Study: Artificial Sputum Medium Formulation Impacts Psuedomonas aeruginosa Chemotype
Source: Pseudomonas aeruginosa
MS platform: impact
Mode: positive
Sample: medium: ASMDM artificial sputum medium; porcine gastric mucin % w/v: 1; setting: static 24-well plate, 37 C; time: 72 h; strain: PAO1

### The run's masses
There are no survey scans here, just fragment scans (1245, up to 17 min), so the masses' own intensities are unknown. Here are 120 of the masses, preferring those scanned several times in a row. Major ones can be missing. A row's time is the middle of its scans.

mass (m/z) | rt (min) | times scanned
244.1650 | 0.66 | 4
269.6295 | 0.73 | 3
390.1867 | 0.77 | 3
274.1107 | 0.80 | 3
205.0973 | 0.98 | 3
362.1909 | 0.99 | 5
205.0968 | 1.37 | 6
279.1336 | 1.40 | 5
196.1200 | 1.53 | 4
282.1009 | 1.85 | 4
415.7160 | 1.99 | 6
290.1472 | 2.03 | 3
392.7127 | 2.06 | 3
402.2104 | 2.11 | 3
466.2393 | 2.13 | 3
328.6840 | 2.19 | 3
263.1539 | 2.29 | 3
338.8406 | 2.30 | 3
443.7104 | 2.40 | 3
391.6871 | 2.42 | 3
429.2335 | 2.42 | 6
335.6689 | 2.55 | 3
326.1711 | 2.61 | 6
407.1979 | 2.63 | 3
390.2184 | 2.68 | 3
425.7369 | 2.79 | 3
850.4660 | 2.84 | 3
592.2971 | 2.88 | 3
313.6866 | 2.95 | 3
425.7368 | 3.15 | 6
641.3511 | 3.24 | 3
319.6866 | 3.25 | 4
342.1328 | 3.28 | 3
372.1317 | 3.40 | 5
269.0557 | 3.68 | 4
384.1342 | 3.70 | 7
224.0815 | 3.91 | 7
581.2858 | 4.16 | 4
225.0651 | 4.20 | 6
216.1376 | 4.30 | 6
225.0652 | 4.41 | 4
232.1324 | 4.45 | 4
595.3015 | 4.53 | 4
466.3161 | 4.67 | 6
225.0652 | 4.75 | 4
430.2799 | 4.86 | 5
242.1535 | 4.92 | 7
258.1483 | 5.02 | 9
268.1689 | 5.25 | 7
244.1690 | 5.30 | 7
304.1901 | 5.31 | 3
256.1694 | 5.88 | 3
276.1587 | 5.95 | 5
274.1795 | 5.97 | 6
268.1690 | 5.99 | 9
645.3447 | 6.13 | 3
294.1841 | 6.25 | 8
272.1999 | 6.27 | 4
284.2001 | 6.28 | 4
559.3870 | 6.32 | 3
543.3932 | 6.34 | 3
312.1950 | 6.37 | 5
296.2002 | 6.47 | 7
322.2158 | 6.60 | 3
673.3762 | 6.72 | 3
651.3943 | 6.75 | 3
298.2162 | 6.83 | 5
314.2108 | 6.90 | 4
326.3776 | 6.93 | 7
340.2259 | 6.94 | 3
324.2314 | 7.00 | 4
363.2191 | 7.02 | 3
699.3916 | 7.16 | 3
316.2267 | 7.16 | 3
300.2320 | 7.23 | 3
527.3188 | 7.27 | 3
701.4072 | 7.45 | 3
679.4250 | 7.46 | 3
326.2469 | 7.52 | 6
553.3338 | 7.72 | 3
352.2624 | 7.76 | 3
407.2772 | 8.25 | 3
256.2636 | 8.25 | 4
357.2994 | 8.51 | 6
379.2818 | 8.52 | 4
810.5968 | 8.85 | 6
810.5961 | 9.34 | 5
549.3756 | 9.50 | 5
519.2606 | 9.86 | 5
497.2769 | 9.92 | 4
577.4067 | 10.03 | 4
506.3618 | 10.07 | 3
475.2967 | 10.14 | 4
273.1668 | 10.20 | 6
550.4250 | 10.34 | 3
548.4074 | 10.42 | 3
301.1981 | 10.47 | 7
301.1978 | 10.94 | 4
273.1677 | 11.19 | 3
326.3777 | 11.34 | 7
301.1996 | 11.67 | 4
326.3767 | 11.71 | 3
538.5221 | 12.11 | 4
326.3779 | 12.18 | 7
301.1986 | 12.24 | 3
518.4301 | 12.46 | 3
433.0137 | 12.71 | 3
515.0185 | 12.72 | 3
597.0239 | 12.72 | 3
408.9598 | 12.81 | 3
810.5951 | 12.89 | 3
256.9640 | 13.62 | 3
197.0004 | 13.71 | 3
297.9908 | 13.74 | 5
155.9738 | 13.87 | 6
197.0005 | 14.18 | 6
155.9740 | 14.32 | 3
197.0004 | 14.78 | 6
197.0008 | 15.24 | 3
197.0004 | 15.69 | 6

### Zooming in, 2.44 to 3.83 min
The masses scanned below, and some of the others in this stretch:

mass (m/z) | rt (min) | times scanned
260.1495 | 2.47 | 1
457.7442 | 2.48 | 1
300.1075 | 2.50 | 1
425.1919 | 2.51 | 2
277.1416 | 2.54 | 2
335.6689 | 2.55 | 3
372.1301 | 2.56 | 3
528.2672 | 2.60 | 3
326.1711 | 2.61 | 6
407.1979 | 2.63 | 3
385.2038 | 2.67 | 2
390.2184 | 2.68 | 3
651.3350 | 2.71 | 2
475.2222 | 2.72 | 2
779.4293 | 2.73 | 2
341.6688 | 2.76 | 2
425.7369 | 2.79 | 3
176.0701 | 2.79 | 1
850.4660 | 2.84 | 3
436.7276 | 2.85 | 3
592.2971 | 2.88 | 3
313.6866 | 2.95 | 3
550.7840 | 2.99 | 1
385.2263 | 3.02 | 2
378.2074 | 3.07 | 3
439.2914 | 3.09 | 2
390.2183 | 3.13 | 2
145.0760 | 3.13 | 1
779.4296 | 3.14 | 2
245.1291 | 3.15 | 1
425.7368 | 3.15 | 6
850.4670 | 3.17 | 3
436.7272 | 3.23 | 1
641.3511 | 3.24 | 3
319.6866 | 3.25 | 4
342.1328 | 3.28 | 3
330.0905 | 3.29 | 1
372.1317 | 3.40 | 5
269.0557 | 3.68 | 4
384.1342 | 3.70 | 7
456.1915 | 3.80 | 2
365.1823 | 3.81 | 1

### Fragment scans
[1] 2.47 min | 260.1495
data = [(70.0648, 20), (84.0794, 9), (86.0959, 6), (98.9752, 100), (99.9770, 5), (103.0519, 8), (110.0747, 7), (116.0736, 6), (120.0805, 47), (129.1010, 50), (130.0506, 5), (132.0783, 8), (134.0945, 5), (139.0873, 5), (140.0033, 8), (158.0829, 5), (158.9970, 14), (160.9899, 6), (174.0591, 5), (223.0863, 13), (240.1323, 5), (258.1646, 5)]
Best ion formula, uncertain: C12H22NO5+. The call may need more than this one scan. Some main peaks are unassigned, so the spectrum may be mixed.

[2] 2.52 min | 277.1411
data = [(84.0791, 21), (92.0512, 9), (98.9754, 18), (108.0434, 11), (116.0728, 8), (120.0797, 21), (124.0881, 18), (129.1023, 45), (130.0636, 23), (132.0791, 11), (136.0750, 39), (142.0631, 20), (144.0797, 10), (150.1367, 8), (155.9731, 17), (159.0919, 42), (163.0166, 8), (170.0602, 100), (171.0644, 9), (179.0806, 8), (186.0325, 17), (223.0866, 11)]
Small ions: 144.0797 C10H10N+, 129.1023 C6H13N2O+, 120.0797 C8H10N+. Commonly read as 120.0797 (phenylalanine immonium), though other structures fit.

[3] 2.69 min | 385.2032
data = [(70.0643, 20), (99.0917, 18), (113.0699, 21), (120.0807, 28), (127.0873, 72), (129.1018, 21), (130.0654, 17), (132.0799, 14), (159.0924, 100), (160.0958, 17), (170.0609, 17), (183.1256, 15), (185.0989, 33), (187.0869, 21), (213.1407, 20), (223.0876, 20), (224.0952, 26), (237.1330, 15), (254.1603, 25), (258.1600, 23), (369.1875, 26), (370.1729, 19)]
Small ions: 130.0654 C9H8N+, 120.0807 C8H10N+, 113.0699 C5H9N2O+, 99.0917 C5H11N2+, 70.0643 C4H8N+. Commonly read as 130.0654 (indole methylene), 120.0807 (phenylalanine immonium), 70.0643 (proline immonium), though other structures fit.

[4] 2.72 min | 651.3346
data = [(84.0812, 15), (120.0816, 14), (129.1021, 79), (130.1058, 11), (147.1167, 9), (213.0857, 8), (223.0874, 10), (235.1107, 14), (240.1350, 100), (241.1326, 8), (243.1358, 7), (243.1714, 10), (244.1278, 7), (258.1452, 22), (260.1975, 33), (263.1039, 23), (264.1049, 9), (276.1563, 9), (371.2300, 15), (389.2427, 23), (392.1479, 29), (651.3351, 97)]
Likely formula C30H46N6O10 ([M+H]+, ion C30H47N6O10+).

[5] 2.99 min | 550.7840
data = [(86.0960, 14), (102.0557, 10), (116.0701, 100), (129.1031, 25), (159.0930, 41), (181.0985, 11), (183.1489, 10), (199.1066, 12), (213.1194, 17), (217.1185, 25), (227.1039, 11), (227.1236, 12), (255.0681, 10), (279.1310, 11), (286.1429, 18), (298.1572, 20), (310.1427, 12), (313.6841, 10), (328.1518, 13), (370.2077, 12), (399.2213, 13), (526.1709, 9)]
Small ions: 116.0701 C5H10NO2+, 102.0557 C4H8NO2+, 86.0960 C5H12N+.

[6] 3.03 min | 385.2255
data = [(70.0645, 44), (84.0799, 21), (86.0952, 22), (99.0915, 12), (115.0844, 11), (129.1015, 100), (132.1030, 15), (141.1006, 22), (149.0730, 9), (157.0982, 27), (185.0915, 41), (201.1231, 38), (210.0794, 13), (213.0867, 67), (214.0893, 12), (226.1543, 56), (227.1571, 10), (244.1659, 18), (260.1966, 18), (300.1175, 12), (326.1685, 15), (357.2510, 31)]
Small ions: 99.0915 C5H11N2+, 86.0952 C5H12N+, 84.0799 C5H10N+, 70.0645 C4H8N+. Commonly read as 84.0799 (lysine or pipecolate immonium), 70.0645 (proline immonium), though other structures fit.

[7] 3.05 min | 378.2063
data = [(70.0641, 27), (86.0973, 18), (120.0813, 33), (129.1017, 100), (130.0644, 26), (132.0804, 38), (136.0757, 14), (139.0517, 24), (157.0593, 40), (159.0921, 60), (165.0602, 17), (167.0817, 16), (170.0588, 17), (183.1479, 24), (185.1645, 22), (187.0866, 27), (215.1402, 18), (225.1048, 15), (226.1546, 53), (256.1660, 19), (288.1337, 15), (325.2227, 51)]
Small ions: 136.0757 C8H10NO+, 132.0804 C9H10N+, 130.0644 C9H8N+, 120.0813 C8H10N+, 70.0641 C4H8N+. Commonly read as 130.0644 (indole methylene), 120.0813 (phenylalanine immonium), 70.0641 (proline immonium), though other structures fit.

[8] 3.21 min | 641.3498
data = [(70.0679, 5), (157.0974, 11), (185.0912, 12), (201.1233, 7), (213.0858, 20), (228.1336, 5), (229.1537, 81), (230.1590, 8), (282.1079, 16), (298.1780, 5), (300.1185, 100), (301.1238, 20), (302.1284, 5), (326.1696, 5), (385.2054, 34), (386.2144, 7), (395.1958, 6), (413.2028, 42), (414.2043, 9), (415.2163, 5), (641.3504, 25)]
Likely formula C29H48N6O10 ([M+H]+, ion C29H49N6O10+).

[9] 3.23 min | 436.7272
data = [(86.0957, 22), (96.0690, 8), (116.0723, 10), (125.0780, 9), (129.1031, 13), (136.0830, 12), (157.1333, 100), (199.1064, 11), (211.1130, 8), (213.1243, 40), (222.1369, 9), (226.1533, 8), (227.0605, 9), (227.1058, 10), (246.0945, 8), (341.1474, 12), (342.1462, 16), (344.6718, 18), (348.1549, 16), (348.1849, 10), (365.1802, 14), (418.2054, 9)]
Small ions: 157.1333 C8H17N2O+, 86.0957 C5H12N+. Commonly read as 86.0957 (leucine or isoleucine immonium), though other structures fit.

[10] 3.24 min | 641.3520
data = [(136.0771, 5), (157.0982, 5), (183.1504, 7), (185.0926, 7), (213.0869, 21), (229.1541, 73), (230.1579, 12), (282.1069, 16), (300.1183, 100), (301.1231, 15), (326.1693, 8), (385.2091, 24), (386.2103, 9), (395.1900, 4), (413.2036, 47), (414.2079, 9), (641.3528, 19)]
Likely formula C29H48N6O10 ([M+H]+, ion C29H49N6O10+).

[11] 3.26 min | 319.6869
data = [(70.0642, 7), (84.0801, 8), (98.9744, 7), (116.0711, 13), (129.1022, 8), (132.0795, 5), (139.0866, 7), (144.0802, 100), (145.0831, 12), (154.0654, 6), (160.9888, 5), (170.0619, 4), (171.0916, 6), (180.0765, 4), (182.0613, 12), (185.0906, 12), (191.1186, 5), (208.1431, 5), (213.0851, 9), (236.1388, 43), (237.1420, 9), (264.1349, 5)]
Small ions: 116.0711 C5H10NO2+, 84.0801 C5H10N+, 70.0642 C4H8N+.

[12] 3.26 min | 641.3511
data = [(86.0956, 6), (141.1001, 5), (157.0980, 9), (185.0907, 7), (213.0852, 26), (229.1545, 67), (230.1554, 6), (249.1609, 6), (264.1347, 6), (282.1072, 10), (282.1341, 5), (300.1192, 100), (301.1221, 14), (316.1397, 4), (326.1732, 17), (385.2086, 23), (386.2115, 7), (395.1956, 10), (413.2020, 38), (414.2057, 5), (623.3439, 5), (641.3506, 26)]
Likely formula C29H48N6O10 ([M+H]+, ion C29H49N6O10+).

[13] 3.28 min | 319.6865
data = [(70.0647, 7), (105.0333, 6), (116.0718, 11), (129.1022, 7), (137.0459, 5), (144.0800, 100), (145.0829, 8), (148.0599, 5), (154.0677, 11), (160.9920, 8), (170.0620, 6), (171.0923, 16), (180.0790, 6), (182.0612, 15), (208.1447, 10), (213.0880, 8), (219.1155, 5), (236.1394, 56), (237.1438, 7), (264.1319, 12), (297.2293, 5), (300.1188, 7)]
Small ions: 70.0647 C4H8N+.

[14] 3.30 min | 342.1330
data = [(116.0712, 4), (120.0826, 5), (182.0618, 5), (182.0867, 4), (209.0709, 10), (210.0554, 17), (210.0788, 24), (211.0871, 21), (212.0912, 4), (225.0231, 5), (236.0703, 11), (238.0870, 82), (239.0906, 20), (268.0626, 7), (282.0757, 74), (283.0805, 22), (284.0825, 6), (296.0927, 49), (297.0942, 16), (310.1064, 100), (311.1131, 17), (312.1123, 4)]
Losses from the precursor: CH4O to 310.1064, C2H6O to 296.0927. The ion is C19H20NO5+.

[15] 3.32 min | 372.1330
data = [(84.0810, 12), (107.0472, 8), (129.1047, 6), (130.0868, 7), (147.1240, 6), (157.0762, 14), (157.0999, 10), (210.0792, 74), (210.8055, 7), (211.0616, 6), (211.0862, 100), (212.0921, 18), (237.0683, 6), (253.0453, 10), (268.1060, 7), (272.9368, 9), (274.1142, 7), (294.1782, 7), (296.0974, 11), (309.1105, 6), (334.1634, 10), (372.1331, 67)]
Tentatively O=C(Nc1cccc(C(F)(F)F)c1)c1ccccc1NCc1ccncc1 (C20H16F3N3O, [M+H]+). A better scan would help confirm this.
Possible structures for C20H16F3N3O [M+H]+ (probability):
O=C(Nc1cccc(C(F)(F)F)c1)c1ccccc1NCc1ccncc1 0.52
not listed 0.48

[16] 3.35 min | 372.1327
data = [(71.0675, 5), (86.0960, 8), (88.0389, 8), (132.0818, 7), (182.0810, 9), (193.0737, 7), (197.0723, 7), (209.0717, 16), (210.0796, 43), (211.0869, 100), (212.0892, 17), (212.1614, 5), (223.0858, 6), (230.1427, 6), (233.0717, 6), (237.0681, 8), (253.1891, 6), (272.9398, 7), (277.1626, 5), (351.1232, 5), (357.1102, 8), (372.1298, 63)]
Tentatively O=C(Nc1cccc(C(F)(F)F)c1)c1ccccc1NCc1ccncc1 (C20H16F3N3O, [M+H]+). A better scan would help confirm this.
Possible structures for C20H16F3N3O [M+H]+ (probability):
O=C(Nc1cccc(C(F)(F)F)c1)c1ccccc1NCc1ccncc1 0.59
not listed 0.41

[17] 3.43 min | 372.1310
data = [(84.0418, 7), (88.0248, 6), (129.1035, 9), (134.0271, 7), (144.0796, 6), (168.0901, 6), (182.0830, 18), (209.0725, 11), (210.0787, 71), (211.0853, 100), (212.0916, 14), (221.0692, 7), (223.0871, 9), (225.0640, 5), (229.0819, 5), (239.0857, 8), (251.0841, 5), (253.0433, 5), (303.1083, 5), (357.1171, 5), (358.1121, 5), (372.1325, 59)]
Tentatively O=C(Nc1cccc(C(F)(F)F)c1)c1ccccc1NCc1ccncc1 (C20H16F3N3O, [M+H]+). A better scan would help confirm this.
Possible structures for C20H16F3N3O [M+H]+ (probability):
O=C(Nc1cccc(C(F)(F)F)c1)c1ccccc1NCc1ccncc1 0.64
not listed 0.36

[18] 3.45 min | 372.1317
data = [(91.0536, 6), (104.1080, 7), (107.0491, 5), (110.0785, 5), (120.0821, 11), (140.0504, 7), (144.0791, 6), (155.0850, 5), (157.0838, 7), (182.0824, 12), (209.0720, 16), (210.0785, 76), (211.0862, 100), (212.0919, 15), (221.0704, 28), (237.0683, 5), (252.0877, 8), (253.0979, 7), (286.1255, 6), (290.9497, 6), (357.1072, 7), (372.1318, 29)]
Tentatively O=C(Nc1cccc(C(F)(F)F)c1)c1ccccc1NCc1ccncc1 (C20H16F3N3O, [M+H]+). A better scan would help confirm this.
Possible structures for C20H16F3N3O [M+H]+ (probability):
O=C(Nc1cccc(C(F)(F)F)c1)c1ccccc1NCc1ccncc1 0.57
not listed 0.43

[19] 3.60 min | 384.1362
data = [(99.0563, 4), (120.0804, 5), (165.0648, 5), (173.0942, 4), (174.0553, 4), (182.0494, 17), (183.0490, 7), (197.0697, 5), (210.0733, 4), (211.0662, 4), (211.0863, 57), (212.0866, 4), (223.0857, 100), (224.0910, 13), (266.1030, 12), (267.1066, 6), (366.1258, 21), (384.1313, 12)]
Losses from the precursor: H2O to 366.1258. Small ions: 120.0804 C8H10N+.

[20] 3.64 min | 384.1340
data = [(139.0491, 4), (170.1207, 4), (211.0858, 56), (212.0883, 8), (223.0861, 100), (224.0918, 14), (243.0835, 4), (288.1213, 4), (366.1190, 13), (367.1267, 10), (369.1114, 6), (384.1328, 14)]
Best ion formula, uncertain: C23H18N3O3+. A better scan would help confirm this.

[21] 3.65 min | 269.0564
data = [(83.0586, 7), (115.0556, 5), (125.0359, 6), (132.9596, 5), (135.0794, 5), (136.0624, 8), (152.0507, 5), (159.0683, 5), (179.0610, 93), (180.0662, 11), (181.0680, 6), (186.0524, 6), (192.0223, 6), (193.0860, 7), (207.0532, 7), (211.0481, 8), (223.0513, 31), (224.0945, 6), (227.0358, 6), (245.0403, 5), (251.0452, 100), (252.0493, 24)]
Losses from the precursor: H2O to 251.0452, CH2O2 to 223.0513. Best ion formula, uncertain: C14H9N2O4+. A better scan would help confirm this.

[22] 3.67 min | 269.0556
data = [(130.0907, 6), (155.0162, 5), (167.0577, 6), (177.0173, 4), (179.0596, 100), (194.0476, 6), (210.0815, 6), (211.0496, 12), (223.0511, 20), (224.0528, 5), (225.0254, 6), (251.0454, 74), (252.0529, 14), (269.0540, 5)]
Losses from the precursor: H2O to 251.0454, CH2O2 to 223.0511. Likely Phenazine-1,6-dicarboxylic acid, O=C(O)c1cccc2nc3c(C(=O)O)cccc3nc12 (C14H8N2O4, [M+H]+).
Possible structures for C14H8N2O4 [M+H]+ (probability):
Phenazine-1,6-dicarboxylic acid, O=C(O)c1cccc2nc3c(C(=O)O)cccc3nc12 0.75
not listed 0.25

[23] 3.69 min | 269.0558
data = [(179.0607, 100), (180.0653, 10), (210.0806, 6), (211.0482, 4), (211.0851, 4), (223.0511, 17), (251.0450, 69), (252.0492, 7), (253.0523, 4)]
Losses from the precursor: H2O to 251.0450, CH2O2 to 223.0511. Tentatively Phenazine-1,6-dicarboxylic acid, O=C(O)c1cccc2nc3c(C(=O)O)cccc3nc12 or a related isomer (C14H8N2O4, [M+H]+). A better scan would help confirm this.
Possible structures for C14H8N2O4 [M+H]+ (probability):
Phenazine-1,6-dicarboxylic acid, O=C(O)c1cccc2nc3c(C(=O)O)cccc3nc12 0.18
phenazine-1,4-dicarboxylic acid, O=C(O)c1ccc(C(=O)O)c2nc3ccccc3nc12 0.04
phenazine-1,8-dicarboxylic acid, O=C(O)c1ccc2nc3cccc(C(=O)O)c3nc2c1 0.04
phenazine-1,9-dicarboxylic acid, O=C(O)c1cccc2nc3cccc(C(=O)O)c3nc12 0.03
not listed 0.71

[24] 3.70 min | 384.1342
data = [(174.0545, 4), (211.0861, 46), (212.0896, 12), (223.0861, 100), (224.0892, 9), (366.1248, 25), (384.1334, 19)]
Losses from the precursor: H2O to 366.1248. Best ion formula, uncertain: C23H18N3O3+. A better scan would help confirm this.

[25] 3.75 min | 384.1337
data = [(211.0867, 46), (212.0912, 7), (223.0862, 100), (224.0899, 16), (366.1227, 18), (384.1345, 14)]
Losses from the precursor: H2O to 366.1227. Best ion formula, uncertain: C23H18N3O3+. A better scan would help confirm this.

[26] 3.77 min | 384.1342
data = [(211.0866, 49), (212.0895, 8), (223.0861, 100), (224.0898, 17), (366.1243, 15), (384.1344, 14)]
Losses from the precursor: H2O to 366.1243. Best ion formula, uncertain: C23H18N3O3+. A better scan would help confirm this.

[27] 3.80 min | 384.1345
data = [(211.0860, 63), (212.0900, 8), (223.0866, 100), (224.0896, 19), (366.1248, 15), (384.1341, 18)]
Losses from the precursor: H2O to 366.1248. Best ion formula, uncertain: C23H18N3O3+. A better scan would help confirm this.

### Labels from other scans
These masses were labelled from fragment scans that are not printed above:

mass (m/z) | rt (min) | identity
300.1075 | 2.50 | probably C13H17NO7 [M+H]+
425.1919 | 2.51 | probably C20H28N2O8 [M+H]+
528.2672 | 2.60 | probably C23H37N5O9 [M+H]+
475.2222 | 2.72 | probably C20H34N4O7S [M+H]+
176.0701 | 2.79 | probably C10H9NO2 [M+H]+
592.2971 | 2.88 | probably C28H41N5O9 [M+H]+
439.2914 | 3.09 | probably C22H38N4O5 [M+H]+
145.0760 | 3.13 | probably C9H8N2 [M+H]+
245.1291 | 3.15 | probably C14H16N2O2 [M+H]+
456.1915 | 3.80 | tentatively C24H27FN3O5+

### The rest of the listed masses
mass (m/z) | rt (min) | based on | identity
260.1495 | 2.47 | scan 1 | tentatively C12H22NO5+ (the spectrum may be mixed)
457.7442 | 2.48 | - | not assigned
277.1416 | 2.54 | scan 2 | not assigned
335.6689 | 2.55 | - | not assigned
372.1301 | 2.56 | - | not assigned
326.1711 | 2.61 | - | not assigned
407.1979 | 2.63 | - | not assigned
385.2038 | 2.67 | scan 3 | not assigned
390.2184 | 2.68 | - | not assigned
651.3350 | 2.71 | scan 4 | probably C30H46N6O10 [M+H]+
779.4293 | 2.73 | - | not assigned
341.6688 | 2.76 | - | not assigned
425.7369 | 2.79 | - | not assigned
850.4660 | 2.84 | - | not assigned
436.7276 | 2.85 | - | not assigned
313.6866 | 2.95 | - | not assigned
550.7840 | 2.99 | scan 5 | not assigned
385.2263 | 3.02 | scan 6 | not assigned
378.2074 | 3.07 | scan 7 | not assigned
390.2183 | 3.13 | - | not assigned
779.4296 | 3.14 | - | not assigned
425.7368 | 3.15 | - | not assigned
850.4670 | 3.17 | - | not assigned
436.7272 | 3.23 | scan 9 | not assigned
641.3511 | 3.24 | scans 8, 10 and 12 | probably C29H48N6O10 [M+H]+
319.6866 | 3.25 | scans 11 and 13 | not assigned
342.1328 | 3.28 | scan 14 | probably C19H20NO5+
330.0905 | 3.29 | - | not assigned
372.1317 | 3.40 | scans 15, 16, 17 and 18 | tentatively O=C(Nc1cccc(C(F)(F)F)c1)c1ccccc1NCc1ccncc1, C20H16F3N3O [M+H]+
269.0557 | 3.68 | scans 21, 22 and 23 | likely Phenazine-1,6-dicarboxylic acid, C14H8N2O4 [M+H]+
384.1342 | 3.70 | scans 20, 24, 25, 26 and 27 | tentatively C23H18N3O3+
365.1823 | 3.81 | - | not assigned